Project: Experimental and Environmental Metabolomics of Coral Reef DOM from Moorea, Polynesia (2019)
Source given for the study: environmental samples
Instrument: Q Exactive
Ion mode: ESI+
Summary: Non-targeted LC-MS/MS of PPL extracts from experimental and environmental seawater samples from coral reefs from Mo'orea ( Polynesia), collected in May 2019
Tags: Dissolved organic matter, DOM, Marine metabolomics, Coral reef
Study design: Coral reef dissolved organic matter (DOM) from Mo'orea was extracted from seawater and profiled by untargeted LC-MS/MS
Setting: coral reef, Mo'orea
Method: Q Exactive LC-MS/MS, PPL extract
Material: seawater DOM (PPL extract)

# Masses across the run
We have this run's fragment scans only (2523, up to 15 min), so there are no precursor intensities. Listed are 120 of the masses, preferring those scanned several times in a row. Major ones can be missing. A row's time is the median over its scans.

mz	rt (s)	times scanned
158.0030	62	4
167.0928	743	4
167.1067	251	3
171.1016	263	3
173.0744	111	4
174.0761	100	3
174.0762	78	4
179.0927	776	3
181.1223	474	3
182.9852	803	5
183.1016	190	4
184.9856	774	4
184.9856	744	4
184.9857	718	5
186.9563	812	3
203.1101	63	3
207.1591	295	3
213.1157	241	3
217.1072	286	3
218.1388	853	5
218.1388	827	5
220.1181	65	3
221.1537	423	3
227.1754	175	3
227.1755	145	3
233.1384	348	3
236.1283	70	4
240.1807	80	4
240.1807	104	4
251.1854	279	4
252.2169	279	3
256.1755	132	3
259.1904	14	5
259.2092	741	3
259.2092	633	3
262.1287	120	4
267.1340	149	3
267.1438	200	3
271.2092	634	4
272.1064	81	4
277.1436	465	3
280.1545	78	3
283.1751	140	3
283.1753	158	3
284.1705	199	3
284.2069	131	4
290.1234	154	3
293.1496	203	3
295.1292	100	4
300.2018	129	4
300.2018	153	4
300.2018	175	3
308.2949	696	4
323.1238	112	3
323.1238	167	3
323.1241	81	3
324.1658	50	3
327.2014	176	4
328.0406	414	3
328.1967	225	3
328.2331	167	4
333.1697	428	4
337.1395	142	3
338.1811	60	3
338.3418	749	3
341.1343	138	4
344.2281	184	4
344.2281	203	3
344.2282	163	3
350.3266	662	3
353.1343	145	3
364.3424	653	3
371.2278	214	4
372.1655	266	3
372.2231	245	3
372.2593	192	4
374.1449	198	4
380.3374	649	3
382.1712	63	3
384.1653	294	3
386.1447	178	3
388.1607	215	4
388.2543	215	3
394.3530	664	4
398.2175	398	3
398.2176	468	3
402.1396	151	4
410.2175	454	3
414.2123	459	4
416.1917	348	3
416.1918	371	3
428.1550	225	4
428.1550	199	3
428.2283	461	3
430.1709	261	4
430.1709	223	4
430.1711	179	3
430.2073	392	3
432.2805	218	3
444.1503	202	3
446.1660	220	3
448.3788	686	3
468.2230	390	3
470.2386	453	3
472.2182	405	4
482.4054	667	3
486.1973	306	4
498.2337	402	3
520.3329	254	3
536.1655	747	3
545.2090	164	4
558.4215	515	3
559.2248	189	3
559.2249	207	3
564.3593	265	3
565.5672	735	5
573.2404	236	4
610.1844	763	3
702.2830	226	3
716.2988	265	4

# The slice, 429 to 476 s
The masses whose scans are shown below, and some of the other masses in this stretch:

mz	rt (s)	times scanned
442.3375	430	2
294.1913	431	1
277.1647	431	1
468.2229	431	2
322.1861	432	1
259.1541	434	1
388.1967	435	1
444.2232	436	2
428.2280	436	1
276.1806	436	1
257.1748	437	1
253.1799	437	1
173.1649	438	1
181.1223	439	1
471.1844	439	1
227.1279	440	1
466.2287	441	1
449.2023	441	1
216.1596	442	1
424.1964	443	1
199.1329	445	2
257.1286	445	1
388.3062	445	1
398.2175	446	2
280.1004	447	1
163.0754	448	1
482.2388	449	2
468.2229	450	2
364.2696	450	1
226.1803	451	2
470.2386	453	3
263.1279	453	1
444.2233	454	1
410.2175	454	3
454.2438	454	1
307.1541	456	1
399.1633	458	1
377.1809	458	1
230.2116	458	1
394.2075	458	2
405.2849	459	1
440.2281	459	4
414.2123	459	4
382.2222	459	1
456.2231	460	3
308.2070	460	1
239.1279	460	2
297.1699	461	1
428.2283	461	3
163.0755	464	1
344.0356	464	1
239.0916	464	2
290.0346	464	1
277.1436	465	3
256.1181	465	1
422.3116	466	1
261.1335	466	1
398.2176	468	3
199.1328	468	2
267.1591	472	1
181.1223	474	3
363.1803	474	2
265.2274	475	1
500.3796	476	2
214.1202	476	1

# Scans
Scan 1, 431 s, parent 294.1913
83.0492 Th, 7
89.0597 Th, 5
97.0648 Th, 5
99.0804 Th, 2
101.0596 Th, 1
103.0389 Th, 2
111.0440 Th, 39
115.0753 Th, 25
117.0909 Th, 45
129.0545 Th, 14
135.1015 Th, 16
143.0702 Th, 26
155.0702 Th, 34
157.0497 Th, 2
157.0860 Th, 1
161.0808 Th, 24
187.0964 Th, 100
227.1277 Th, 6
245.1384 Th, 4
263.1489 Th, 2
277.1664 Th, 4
Ion C13H28NO6+, likely [M+NH4]+ of C13H24O6; structure open. Estimated probability 0.99.
Assigned peaks:
m/z 245.1384 C12H21O5+
m/z 227.1277 C12H19O4+
m/z 161.0808 C7H13O4+
m/z 155.0702 C8H11O3+
m/z 143.0702 C7H11O3+
m/z 135.1015 C6H15O3+
m/z 129.0545 C6H9O3+
m/z 117.0909 C6H13O2+
m/z 115.0753 C6H11O2+
m/z 111.0440 C6H7O2+
m/z 97.0648 C6H9O+
m/z 89.0597 C4H9O2+
m/z 83.0492 C5H7O+

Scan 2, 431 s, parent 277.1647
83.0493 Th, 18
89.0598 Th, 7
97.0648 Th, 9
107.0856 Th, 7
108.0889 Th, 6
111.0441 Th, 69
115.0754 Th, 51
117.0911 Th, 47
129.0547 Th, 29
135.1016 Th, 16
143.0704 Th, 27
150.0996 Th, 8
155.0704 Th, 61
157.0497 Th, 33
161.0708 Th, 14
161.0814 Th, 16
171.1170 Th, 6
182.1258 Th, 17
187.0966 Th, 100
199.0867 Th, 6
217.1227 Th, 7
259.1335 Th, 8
Appears at about the same time as scan 1, and the two masses fit one molecule, C13H24O6, as [M+NH4]+ there and [M+H]+ here. The ion is then C13H25O6+.
Assigned peaks:
m/z 187.0966 C9H15O4+
m/z 161.0814 C7H13O4+
m/z 143.0704 C7H11O3+
m/z 135.1016 C6H15O3+
m/z 129.0547 C6H9O3+
m/z 117.0911 C6H13O2+
m/z 115.0754 C6H11O2+
m/z 111.0441 C6H7O2+
m/z 107.0856 C8H11+
m/z 97.0648 C6H9O+
m/z 89.0598 C4H9O2+
m/z 83.0493 C5H7O+

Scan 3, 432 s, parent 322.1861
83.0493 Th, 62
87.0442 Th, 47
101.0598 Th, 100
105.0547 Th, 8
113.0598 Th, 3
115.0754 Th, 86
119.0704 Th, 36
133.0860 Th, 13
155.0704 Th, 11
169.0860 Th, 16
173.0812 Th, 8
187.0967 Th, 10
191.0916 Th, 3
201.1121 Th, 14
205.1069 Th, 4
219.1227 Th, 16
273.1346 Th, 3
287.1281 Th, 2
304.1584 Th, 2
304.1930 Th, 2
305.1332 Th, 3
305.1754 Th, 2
Ion C14H28NO7+, likely [M+NH4]+ of C14H24O7; structure open. Estimated probability 0.96.
Assigned peaks:
m/z 219.1227 C10H19O5+
m/z 201.1121 C10H17O4+
m/z 187.0967 C9H15O4+
m/z 173.0812 C8H13O4+
m/z 169.0860 C9H13O3+
m/z 155.0704 C8H11O3+
m/z 133.0860 C6H13O3+
m/z 119.0704 C5H11O3+
m/z 115.0754 C6H11O2+
m/z 105.0547 C4H9O3+
m/z 101.0598 C5H9O2+
m/z 87.0442 C4H7O2+
m/z 83.0493 C5H7O+
Chance of each structure for C14H24O7 [M+NH4]+:
COC(=O)CC(C)OC(=O)CC(C)OC(=O)CC(C)OC 14%
CCC(CC(=O)OC(C)CC(=O)OC)OC(=O)CC(C)O (in silico) 3%
not listed 83%

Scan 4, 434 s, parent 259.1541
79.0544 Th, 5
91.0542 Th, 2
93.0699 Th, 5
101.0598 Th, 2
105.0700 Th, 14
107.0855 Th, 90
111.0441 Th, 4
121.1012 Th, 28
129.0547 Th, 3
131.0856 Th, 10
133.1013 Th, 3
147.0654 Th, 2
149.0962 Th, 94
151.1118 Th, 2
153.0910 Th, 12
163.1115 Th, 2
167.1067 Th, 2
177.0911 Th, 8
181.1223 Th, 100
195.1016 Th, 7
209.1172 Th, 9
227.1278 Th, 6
Ion C13H23O5+, likely [M+H]+ of C13H22O5; structure open. Estimated probability 0.98.
Assigned peaks:
m/z 227.1278 C12H19O4+
m/z 209.1172 C12H17O3+
m/z 195.1016 C11H15O3+
m/z 181.1223 C11H17O2+
m/z 177.0911 C11H13O2+
m/z 153.0910 C9H13O2+
m/z 149.0962 C10H13O+
m/z 131.0856 C10H11+
m/z 121.1012 C9H13+
m/z 107.0855 C8H11+
m/z 105.0700 C8H9+
m/z 93.0699 C7H9+
m/z 79.0544 C6H7+

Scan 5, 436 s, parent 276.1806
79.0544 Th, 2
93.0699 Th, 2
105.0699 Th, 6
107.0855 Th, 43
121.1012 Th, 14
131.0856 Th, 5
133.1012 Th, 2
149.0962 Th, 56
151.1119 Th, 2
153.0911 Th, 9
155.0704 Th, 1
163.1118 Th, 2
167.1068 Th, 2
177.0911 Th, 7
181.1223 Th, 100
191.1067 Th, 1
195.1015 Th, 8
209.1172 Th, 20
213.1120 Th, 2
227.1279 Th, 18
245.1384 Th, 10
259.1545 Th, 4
Elutes with scan 4, and together they fit one molecule, C13H22O5, as [M+H]+ there and [M+NH4]+ here. That would make the ion C13H26NO5+.
Assigned peaks:
m/z 259.1545 C13H23O5+
m/z 245.1384 C12H21O5+
m/z 227.1279 C12H19O4+
m/z 209.1172 C12H17O3+
m/z 195.1015 C11H15O3+
m/z 181.1223 C11H17O2+
m/z 177.0911 C11H13O2+
m/z 149.0962 C10H13O+
m/z 131.0856 C10H11+
m/z 121.1012 C9H13+
m/z 107.0855 C8H11+
m/z 105.0699 C8H9+

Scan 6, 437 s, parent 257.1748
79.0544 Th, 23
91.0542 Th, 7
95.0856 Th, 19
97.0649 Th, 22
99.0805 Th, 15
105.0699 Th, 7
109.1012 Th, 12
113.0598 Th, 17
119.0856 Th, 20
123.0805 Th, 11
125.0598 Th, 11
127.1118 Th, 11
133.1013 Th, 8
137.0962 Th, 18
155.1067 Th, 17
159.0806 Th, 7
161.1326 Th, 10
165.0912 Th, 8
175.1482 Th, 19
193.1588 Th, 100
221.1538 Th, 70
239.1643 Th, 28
Composition C14H25O4+; not identified further. Estimated probability 1.00.
Assigned peaks:
m/z 239.1643 C14H23O3+
m/z 221.1538 C14H21O2+
m/z 193.1588 C13H21O+
m/z 175.1482 C13H19+
m/z 161.1326 C12H17+
m/z 159.0806 C11H11O+
m/z 155.1067 C9H15O2+
m/z 137.0962 C9H13O+
m/z 133.1013 C10H13+
m/z 127.1118 C8H15O+
m/z 125.0598 C7H9O2+
m/z 123.0805 C8H11O+
m/z 119.0856 C9H11+
m/z 113.0598 C6H9O2+
m/z 109.1012 C8H13+
m/z 105.0699 C8H9+
m/z 99.0805 C6H11O+
m/z 97.0649 C6H9O+
m/z 95.0856 C7H11+
m/z 91.0542 C7H7+
m/z 79.0544 C6H7+

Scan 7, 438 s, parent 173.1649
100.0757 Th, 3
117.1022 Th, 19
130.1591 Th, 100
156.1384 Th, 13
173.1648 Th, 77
Ion C9H21N2O+, likely [M+H]+ of C9H20N2O; structure open. Estimated probability 0.99.
Assigned peaks:
m/z 173.1648 C9H21N2O+ precursor
m/z 156.1384 C9H18NO+
m/z 130.1591 C8H20N+
m/z 117.1022 C5H13N2O+
Chance of each structure for C9H20N2O [M+H]+:
1,1-dibutylurea, CCCCN(CCCC)C(N)=O 46%
not listed 54%

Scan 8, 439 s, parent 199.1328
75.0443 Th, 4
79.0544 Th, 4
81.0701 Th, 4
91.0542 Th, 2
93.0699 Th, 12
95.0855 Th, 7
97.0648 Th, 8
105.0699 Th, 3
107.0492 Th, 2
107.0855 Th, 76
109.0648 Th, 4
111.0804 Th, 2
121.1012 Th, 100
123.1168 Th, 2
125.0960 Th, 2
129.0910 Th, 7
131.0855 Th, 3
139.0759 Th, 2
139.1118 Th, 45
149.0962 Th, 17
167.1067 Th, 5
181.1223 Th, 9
Ion C11H19O3+, likely [M+H]+ of C11H18O3; structure open. Estimated probability 0.84.
Assigned peaks:
m/z 181.1223 C11H17O2+
m/z 167.1067 C10H15O2+
m/z 149.0962 C10H13O+
m/z 139.1118 C9H15O+
m/z 129.0910 C7H13O2+
m/z 121.1012 C9H13+
m/z 107.0855 C8H11+
m/z 97.0648 C6H9O+
m/z 95.0855 C7H11+
m/z 93.0699 C7H9+
m/z 81.0701 C6H9+
m/z 75.0443 C3H7O2+

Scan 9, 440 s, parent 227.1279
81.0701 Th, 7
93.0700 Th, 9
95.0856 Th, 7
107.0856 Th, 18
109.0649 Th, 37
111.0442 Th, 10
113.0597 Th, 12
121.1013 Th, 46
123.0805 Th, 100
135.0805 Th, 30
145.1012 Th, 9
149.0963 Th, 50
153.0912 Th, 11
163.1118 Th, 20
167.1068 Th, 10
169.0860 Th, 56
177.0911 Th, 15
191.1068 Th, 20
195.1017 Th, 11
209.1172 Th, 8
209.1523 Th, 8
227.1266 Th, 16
Composition C12H19O4+; not identified further. Estimated probability 1.00.
Assigned peaks:
m/z 227.1266 C12H19O4+ precursor
m/z 209.1172 C12H17O3+
m/z 195.1017 C11H15O3+
m/z 191.1068 C12H15O2+
m/z 177.0911 C11H13O2+
m/z 169.0860 C9H13O3+
m/z 167.1068 C10H15O2+
m/z 163.1118 C11H15O+
m/z 153.0912 C9H13O2+
m/z 149.0963 C10H13O+
m/z 145.1012 C11H13+
m/z 135.0805 C9H11O+
m/z 123.0805 C8H11O+
m/z 121.1013 C9H13+
m/z 113.0597 C6H9O2+
m/z 111.0442 C6H7O2+
m/z 109.0649 C7H9O+
m/z 107.0856 C8H11+
m/z 95.0856 C7H11+
m/z 93.0700 C7H9+
m/z 81.0701 C6H9+

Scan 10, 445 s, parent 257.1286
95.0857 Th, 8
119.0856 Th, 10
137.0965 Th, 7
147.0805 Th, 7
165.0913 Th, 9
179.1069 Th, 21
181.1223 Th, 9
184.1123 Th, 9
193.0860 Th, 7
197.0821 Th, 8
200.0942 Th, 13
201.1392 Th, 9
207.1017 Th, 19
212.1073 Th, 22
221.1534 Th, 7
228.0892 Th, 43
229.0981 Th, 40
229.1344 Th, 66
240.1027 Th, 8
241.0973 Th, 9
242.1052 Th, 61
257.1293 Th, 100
Composition C15H17N2O2+; not identified further. Estimated probability 1.00.
Assigned peaks:
m/z 257.1293 C15H17N2O2+ precursor
m/z 242.1052 C14H14N2O2+•
m/z 241.0973 C14H13N2O2+
m/z 240.1027 C15H14NO2+
m/z 229.1344 C14H17N2O+
m/z 229.0981 C13H13N2O2+
m/z 228.0892 C13H12N2O2+•
m/z 212.1073 C14H14NO+
m/z 201.1392 C13H17N2+
m/z 200.0942 C12H12N2O+•
m/z 184.1123 C13H14N+
m/z 179.1069 C11H15O2+
m/z 165.0913 C10H13O2+
m/z 147.0805 C10H11O+
m/z 137.0965 C9H13O+
m/z 119.0856 C9H11+
m/z 95.0857 C7H11+

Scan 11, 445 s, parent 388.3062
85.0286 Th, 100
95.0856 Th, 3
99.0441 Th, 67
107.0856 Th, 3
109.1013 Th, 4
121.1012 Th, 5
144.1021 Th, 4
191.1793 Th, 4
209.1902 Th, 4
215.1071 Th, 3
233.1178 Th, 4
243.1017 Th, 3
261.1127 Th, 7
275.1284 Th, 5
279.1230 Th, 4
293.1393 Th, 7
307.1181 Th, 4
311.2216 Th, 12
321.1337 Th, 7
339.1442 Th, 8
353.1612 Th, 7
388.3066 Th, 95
[M+H]+ of CAR 14:0;O, C21H41NO5 (rule-based lipid annotation).
Assigned peaks:
m/z 388.3066 C21H42NO5+ precursor
m/z 311.2216 C18H31O4+
m/z 121.1012 C9H13+
m/z 109.1013 C8H13+
m/z 99.0441 C5H7O2+
m/z 85.0286 C4H5O2+

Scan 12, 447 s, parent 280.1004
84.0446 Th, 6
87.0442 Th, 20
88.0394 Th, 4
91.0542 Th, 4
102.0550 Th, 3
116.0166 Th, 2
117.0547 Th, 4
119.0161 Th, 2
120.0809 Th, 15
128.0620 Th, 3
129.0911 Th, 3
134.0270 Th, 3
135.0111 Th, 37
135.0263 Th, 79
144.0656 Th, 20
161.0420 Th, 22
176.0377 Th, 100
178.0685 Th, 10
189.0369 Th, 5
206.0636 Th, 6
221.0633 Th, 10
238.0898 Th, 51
Ion C14H18NO3S+, likely [M+H]+ of C14H17NO3S; structure open. Estimated probability 0.96.
Assigned peaks:
m/z 238.0898 C12H16NO2S+
m/z 221.0633 C12H13O2S+
m/z 206.0636 C11H12NOS+
m/z 189.0369 C11H9OS+
m/z 178.0685 C10H12NS+
m/z 176.0377 C6H10NO3S+
m/z 161.0420 C10H9S+
m/z 144.0656 C6H10NO3+
m/z 135.0263 C8H7S+
m/z 135.0111 C4H7O3S+
m/z 120.0809 C8H10N+
m/z 88.0394 C3H6NO2+
m/z 87.0442 C4H7O2+
m/z 84.0446 C4H6NO+

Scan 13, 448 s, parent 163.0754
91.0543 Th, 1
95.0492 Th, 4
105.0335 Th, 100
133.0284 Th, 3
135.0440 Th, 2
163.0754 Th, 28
Composition C10H11O2+; not identified further. Estimated probability 1.00.
Assigned peaks:
m/z 163.0754 C10H11O2+ precursor
m/z 105.0335 C7H5O+
m/z 95.0492 C6H7O+

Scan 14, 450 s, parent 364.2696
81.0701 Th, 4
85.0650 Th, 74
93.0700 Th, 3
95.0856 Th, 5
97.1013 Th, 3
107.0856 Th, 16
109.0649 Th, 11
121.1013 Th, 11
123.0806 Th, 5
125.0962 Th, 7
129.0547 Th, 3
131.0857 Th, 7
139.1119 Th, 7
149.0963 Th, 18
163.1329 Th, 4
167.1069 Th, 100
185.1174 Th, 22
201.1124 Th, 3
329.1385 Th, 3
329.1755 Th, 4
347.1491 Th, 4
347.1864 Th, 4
Ion C18H38NO6+, likely [M+NH4]+ of C18H34O6; structure open. Estimated probability 0.98.
Assigned peaks:
m/z 185.1174 C10H17O3+
m/z 167.1069 C10H15O2+
m/z 149.0963 C10H13O+
m/z 139.1119 C9H15O+
m/z 131.0857 C10H11+
m/z 125.0962 C8H13O+
m/z 123.0806 C8H11O+
m/z 121.1013 C9H13+
m/z 109.0649 C7H9O+
m/z 107.0856 C8H11+
m/z 95.0856 C7H11+
m/z 85.0650 C5H9O+
m/z 81.0701 C6H9+

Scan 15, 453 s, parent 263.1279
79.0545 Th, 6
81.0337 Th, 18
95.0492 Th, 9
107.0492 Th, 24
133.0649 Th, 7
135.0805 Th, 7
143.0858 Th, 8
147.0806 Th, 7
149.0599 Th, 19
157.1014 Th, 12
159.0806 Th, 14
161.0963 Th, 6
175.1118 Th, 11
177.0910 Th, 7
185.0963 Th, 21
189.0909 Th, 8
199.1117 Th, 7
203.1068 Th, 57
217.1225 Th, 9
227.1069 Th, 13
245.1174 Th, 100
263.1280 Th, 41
Composition C15H19O4+; not identified further. Estimated probability 1.00.
Assigned peaks:
m/z 263.1280 C15H19O4+ precursor
m/z 245.1174 C15H17O3+
m/z 227.1069 C15H15O2+
m/z 217.1225 C14H17O2+
m/z 203.1068 C13H15O2+
m/z 199.1117 C14H15O+
m/z 189.0909 C12H13O2+
m/z 185.0963 C13H13O+
m/z 177.0910 C11H13O2+
m/z 175.1118 C12H15O+
m/z 161.0963 C11H13O+
m/z 159.0806 C11H11O+
m/z 157.1014 C12H13+
m/z 149.0599 C9H9O2+
m/z 147.0806 C10H11O+
m/z 143.0858 C11H11+
m/z 135.0805 C9H11O+
m/z 133.0649 C9H9O+
m/z 107.0492 C7H7O+
m/z 95.0492 C6H7O+
m/z 81.0337 C5H5O+
m/z 79.0545 C6H7+

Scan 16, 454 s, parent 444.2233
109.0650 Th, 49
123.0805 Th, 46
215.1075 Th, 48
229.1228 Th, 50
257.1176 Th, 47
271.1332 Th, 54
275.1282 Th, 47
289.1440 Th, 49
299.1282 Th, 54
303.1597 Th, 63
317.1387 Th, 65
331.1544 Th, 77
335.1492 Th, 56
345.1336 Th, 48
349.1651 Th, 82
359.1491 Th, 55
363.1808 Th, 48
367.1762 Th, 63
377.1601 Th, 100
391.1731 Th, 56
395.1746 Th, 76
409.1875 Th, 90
Ion C21H34NO9+, likely [M+NH4]+ of C21H30O9; structure open. Estimated probability 0.93.
Assigned peaks:
m/z 377.1601 C20H25O7+
m/z 367.1762 C19H27O7+
m/z 363.1808 C20H27O6+
m/z 359.1491 C20H23O6+
m/z 349.1651 C19H25O6+
m/z 345.1336 C19H21O6+
m/z 335.1492 C18H23O6+
m/z 331.1544 C19H23O5+
m/z 317.1387 C18H21O5+
m/z 303.1597 C18H23O4+
m/z 299.1282 C18H19O4+
m/z 229.1228 C15H17O2+
m/z 215.1075 C14H15O2+
m/z 123.0805 C8H11O+
m/z 109.0650 C7H9O+

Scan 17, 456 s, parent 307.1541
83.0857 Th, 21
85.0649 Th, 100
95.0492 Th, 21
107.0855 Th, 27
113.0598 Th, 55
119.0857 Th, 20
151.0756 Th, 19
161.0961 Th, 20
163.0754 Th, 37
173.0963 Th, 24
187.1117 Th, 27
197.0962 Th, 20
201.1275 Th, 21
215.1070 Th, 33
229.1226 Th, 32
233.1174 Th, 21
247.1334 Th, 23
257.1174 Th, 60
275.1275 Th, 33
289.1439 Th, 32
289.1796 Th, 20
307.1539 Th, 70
Composition C17H23O5+; not identified further. Estimated probability 1.00.
Assigned peaks:
m/z 307.1539 C17H23O5+ precursor
m/z 289.1439 C17H21O4+
m/z 275.1275 C16H19O4+
m/z 257.1174 C16H17O3+
m/z 247.1334 C15H19O3+
m/z 233.1174 C14H17O3+
m/z 229.1226 C15H17O2+
m/z 215.1070 C14H15O2+
m/z 201.1275 C14H17O+
m/z 197.0962 C14H13O+
m/z 187.1117 C13H15O+
m/z 173.0963 C12H13O+
m/z 163.0754 C10H11O2+
m/z 161.0961 C11H13O+
m/z 151.0756 C9H11O2+
m/z 119.0857 C9H11+
m/z 113.0598 C6H9O2+
m/z 107.0855 C8H11+
m/z 95.0492 C6H7O+
m/z 85.0649 C5H9O+
m/z 83.0857 C6H11+

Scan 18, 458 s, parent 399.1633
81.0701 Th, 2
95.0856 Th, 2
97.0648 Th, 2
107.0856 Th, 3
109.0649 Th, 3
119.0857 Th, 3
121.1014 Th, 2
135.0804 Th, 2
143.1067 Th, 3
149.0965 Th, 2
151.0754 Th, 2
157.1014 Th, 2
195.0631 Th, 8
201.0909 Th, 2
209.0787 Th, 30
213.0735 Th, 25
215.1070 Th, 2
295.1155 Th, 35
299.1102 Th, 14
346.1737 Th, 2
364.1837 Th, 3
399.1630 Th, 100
Ion C17H28NaO9+, likely [M+Na]+ of C17H28O9; structure open. Estimated probability 0.97.
Assigned peaks:
m/z 399.1630 C17H28NaO9+ precursor
m/z 299.1102 C12H20NaO7+
m/z 295.1155 C13H20NaO6+
m/z 215.1070 C14H15O2+
m/z 213.0735 C8H14NaO5+
m/z 209.0787 C9H14NaO4+
m/z 201.0909 C13H13O2+
m/z 195.0631 C8H12NaO4+
m/z 157.1014 C12H13+
m/z 151.0754 C9H11O2+
m/z 149.0965 C10H13O+
m/z 143.1067 C8H15O2+
m/z 135.0804 C9H11O+
m/z 121.1014 C9H13+
m/z 119.0857 C9H11+
m/z 109.0649 C7H9O+
m/z 107.0856 C8H11+
m/z 97.0648 C6H9O+
m/z 95.0856 C7H11+
m/z 81.0701 C6H9+
Chance of each structure for C17H28O9 [M+Na]+:
COC(=O)CC(C)OC(=O)CC(C)OC(=O)CC(C)OC(=O)CC(C)O (in silico) 15%
not listed 85%

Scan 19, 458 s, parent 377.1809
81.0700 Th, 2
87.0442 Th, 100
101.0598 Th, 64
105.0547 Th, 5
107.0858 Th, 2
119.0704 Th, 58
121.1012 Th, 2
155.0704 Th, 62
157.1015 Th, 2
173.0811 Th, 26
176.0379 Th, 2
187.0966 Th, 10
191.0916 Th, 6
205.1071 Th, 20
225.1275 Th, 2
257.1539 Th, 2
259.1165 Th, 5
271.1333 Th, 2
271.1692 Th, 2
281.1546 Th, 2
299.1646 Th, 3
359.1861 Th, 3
Comes out with scan 18, and together they fit one molecule, C17H28O9, as [M+Na]+ there and [M+H]+ here. That would make the ion C17H29O9+.
Assigned peaks:
m/z 205.1071 C9H17O5+
m/z 191.0916 C8H15O5+
m/z 187.0966 C9H15O4+
m/z 173.0811 C8H13O4+
m/z 155.0704 C8H11O3+
m/z 119.0704 C5H11O3+
m/z 105.0547 C4H9O3+
m/z 101.0598 C5H9O2+
m/z 87.0442 C4H7O2+

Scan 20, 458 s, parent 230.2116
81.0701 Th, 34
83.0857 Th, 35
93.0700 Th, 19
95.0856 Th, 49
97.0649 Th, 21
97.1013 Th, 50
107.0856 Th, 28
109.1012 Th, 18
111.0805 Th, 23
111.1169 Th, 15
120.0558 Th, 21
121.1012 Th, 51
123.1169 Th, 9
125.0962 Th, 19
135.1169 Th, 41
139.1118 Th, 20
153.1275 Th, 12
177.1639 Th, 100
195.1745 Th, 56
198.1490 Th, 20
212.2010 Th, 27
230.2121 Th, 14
Composition C13H28NO2+; not identified further. Estimated probability 0.99.
Assigned peaks:
m/z 230.2121 C13H28NO2+ precursor
m/z 212.2010 C13H26NO+
m/z 195.1745 C13H23O+
m/z 177.1639 C13H21+
m/z 153.1275 C10H17O+
m/z 135.1169 C10H15+
m/z 125.0962 C8H13O+
m/z 123.1169 C9H15+
m/z 121.1012 C9H13+
m/z 111.1169 C8H15+
m/z 111.0805 C7H11O+
m/z 109.1012 C8H13+
m/z 107.0856 C8H11+
m/z 97.1013 C7H13+
m/z 97.0649 C6H9O+
m/z 95.0856 C7H11+
m/z 93.0700 C7H9+
m/z 83.0857 C6H11+
m/z 81.0701 C6H9+

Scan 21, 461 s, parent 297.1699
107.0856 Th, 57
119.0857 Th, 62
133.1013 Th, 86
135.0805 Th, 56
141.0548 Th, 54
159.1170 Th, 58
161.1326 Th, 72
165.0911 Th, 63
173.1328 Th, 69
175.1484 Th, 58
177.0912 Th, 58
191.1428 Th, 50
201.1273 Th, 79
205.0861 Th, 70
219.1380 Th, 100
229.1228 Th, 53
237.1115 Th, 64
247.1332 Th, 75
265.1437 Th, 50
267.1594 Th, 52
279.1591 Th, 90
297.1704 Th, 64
Composition C16H25O5+; not identified further. Estimated probability 1.00.
Assigned peaks:
m/z 297.1704 C16H25O5+ precursor
m/z 279.1591 C16H23O4+
m/z 267.1594 C15H23O4+
m/z 265.1437 C15H21O4+
m/z 247.1332 C15H19O3+
m/z 237.1115 C13H17O4+
m/z 229.1228 C15H17O2+
m/z 219.1380 C14H19O2+
m/z 201.1273 C14H17O+
m/z 191.1428 C13H19O+
m/z 177.0912 C11H13O2+
m/z 175.1484 C13H19+
m/z 173.1328 C13H17+
m/z 165.0911 C10H13O2+
m/z 161.1326 C12H17+
m/z 159.1170 C12H15+
m/z 141.0548 C7H9O3+
m/z 135.0805 C9H11O+
m/z 133.1013 C10H13+
m/z 119.0857 C9H11+
m/z 107.0856 C8H11+

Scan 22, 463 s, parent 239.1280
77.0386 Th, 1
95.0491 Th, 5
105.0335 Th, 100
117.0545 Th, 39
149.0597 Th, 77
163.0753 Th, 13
Ion C13H19O4+, likely [M+H]+ of C13H18O4; structure open. Estimated probability 0.95.
Assigned peaks:
m/z 163.0753 C10H11O2+
m/z 149.0597 C9H9O2+
m/z 117.0545 C5H9O3+
m/z 105.0335 C7H5O+
m/z 95.0491 C6H7O+

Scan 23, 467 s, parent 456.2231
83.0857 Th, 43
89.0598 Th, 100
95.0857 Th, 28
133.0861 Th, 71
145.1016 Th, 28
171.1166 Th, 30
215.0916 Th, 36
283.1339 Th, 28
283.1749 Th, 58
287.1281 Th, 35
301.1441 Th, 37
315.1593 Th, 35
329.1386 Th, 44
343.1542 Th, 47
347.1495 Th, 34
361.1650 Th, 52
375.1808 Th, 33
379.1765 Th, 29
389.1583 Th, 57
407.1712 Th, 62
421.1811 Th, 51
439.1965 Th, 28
Composition C22H34NO9+; not identified further. Estimated probability 0.99.
Assigned peaks:
m/z 439.1965 C22H31O9+
m/z 407.1712 C21H27O8+
m/z 379.1765 C20H27O7+
m/z 375.1808 C21H27O6+
m/z 361.1650 C20H25O6+
m/z 347.1495 C19H23O6+
m/z 343.1542 C20H23O5+
m/z 329.1386 C19H21O5+
m/z 315.1593 C19H23O4+
m/z 283.1749 C12H27O7+
m/z 215.0916 C10H15O5+
m/z 171.1166 C13H15+
m/z 145.1016 C11H13+
m/z 133.0861 C6H13O3+
m/z 95.0857 C7H11+
m/z 89.0598 C4H9O2+
m/z 83.0857 C6H11+

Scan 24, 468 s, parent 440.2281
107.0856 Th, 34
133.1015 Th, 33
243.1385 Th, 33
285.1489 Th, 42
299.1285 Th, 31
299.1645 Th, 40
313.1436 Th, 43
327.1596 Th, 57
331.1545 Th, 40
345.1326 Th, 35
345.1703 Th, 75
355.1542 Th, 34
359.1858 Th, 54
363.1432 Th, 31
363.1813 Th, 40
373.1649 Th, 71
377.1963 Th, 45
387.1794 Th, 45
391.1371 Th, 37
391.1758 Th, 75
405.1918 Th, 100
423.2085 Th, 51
Ion C22H34NO8+, likely [M+NH4]+ of C22H30O8; structure open. Estimated probability 0.97.
Assigned peaks:
m/z 405.1918 C22H29O7+
m/z 391.1758 C21H27O7+
m/z 387.1794 C22H27O6+
m/z 377.1963 C21H29O6+
m/z 373.1649 C21H25O6+
m/z 363.1813 C20H27O6+
m/z 363.1432 C19H23O7+
m/z 359.1858 C21H27O5+
m/z 355.1542 C21H23O5+
m/z 345.1703 C20H25O5+
m/z 345.1326 C19H21O6+
m/z 331.1545 C19H23O5+
m/z 327.1596 C20H23O4+
m/z 313.1436 C19H21O4+
m/z 299.1645 C19H23O3+
m/z 243.1385 C16H19O2+
m/z 133.1015 C10H13+
m/z 107.0856 C8H11+

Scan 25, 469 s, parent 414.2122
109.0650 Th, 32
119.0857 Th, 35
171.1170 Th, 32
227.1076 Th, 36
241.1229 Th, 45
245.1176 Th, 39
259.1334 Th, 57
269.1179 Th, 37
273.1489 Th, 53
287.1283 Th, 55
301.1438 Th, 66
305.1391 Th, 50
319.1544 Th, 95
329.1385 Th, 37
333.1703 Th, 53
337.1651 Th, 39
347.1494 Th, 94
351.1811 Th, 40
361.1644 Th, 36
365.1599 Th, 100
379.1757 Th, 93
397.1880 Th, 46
Ion C20H32NO8+, likely [M+NH4]+ of C20H28O8; structure open. Estimated probability 0.98.
Assigned peaks:
m/z 379.1757 C20H27O7+
m/z 365.1599 C19H25O7+
m/z 361.1644 C20H25O6+
m/z 351.1811 C19H27O6+
m/z 347.1494 C19H23O6+
m/z 337.1651 C18H25O6+
m/z 333.1703 C19H25O5+
m/z 329.1385 C19H21O5+
m/z 319.1544 C18H23O5+
m/z 305.1391 C17H21O5+
m/z 301.1438 C18H21O4+
m/z 287.1283 C17H19O4+
m/z 273.1489 C17H21O3+
m/z 269.1179 C17H17O3+
m/z 227.1076 C15H15O2+
m/z 171.1170 C13H15+
m/z 119.0857 C9H11+
m/z 109.0650 C7H9O+

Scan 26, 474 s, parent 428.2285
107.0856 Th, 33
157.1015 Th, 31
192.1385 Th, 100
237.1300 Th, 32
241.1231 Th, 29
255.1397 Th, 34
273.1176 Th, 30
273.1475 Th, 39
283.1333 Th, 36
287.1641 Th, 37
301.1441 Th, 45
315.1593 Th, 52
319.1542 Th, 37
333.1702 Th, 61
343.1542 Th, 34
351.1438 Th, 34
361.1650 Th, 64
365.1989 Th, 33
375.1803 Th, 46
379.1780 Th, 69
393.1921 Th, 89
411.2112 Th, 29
Composition C21H34NO8+; not identified further. Estimated probability 0.99.
Assigned peaks:
m/z 393.1921 C21H29O7+
m/z 375.1803 C21H27O6+
m/z 361.1650 C20H25O6+
m/z 351.1438 C18H23O7+
m/z 343.1542 C20H23O5+
m/z 333.1702 C19H25O5+
m/z 319.1542 C18H23O5+
m/z 315.1593 C19H23O4+
m/z 301.1441 C18H21O4+
m/z 287.1641 C18H23O3+
m/z 283.1333 C18H19O3+
m/z 192.1385 C12H18NO+
m/z 157.1015 C12H13+
m/z 107.0856 C8H11+

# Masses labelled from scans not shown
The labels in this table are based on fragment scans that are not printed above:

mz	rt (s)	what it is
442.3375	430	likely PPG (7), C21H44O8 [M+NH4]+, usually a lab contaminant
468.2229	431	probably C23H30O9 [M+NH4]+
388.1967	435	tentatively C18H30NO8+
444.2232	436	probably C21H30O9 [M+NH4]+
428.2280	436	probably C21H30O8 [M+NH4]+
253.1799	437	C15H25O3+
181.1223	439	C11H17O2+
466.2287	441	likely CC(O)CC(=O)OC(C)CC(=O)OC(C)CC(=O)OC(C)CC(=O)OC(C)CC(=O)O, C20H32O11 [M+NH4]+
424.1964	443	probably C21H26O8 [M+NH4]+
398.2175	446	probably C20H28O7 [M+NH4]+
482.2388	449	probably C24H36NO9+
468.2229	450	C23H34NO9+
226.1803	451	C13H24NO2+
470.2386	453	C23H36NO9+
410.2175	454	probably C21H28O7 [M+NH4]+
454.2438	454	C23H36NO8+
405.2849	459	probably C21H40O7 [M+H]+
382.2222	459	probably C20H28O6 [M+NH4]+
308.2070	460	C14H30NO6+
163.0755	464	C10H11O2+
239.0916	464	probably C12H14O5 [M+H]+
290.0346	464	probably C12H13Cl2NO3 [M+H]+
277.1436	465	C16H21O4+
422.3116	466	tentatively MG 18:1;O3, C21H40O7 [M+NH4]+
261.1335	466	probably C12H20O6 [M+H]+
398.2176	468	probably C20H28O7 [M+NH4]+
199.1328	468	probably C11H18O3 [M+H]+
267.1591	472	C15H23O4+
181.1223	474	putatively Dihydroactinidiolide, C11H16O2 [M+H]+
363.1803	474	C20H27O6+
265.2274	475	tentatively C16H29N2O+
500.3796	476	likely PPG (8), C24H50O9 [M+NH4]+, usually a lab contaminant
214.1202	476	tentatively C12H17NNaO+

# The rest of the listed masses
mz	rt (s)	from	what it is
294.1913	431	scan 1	probably C13H24O6 [M+NH4]+
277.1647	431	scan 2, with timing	probably [M+H]+ of the molecule that gives 294.1913 (C13H24O6)
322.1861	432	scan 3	probably C14H24O7 [M+NH4]+
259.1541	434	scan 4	probably C13H22O5 [M+H]+
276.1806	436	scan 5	C13H26NO5+
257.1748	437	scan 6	C14H25O4+
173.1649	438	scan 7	probably C9H20N2O [M+H]+
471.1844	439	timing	probably [M+Na]+ of the molecule that gives 466.2287 (C20H32O11)
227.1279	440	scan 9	C12H19O4+
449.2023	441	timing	probably [M+H]+ of the molecule that gives 466.2287 (C20H32O11)
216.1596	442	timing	probably [M+NH4]+ of the molecule that gives 199.1329 (C11H18O3)
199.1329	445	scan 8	probably C11H18O3 [M+H]+
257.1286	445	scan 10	C15H17N2O2+
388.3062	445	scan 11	CAR 14:0;O, C21H41NO5 [M+H]+
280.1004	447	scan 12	probably C14H17NO3S [M+H]+
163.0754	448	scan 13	C10H11O2+
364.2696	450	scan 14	probably C18H34O6 [M+NH4]+
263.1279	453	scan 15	C15H19O4+
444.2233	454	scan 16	probably C21H30O9 [M+NH4]+
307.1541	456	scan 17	C17H23O5+
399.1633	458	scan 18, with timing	probably [M+Na]+ of the molecule that gives 377.1809 (C17H28O9)
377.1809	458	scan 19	probably C17H28O9 [M+H]+
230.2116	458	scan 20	C13H28NO2+
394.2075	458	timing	probably [M+NH4]+ of the molecule that gives 377.1809 (C17H28O9)
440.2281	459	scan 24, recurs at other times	probably C22H30O8 [M+NH4]+ (perhaps background, or a peak's tail)
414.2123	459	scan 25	probably C20H28O8 [M+NH4]+
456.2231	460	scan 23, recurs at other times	C22H34NO9+ (perhaps background, or a peak's tail)
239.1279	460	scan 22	probably C13H18O4 [M+H]+
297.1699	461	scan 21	C16H25O5+
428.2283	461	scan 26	C21H34NO8+
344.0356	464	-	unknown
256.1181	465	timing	probably [M+NH4]+ of the molecule that gives 239.0916 (C12H14O5)

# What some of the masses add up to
- At 431 s, 2 masses probably come from one molecule, C13H24O6: 294.1913 [M+NH4]+ and 277.1647 [M+H]+.
- At 441 s, 3 masses probably come from one molecule, likely CC(O)CC(=O)OC(C)CC(=O)OC(C)CC(=O)OC(C)CC(=O)OC(C)CC(=O)O (C20H32O11): 466.2287 [M+NH4]+, 449.2023 [M+H]+ and 471.1844 [M+Na]+.
- At 445 s, 2 masses probably come from one molecule, C11H18O3: 199.1329 [M+H]+ and 216.1596 [M+NH4]+.
- At 458 s, 3 masses probably come from one molecule, C17H28O9: 377.1809 [M+H]+, 399.1633 [M+Na]+ and 394.2075 [M+NH4]+.
- At 464 s, 2 masses probably come from one molecule, C12H14O5: 239.0916 [M+H]+ and 256.1181 [M+NH4]+.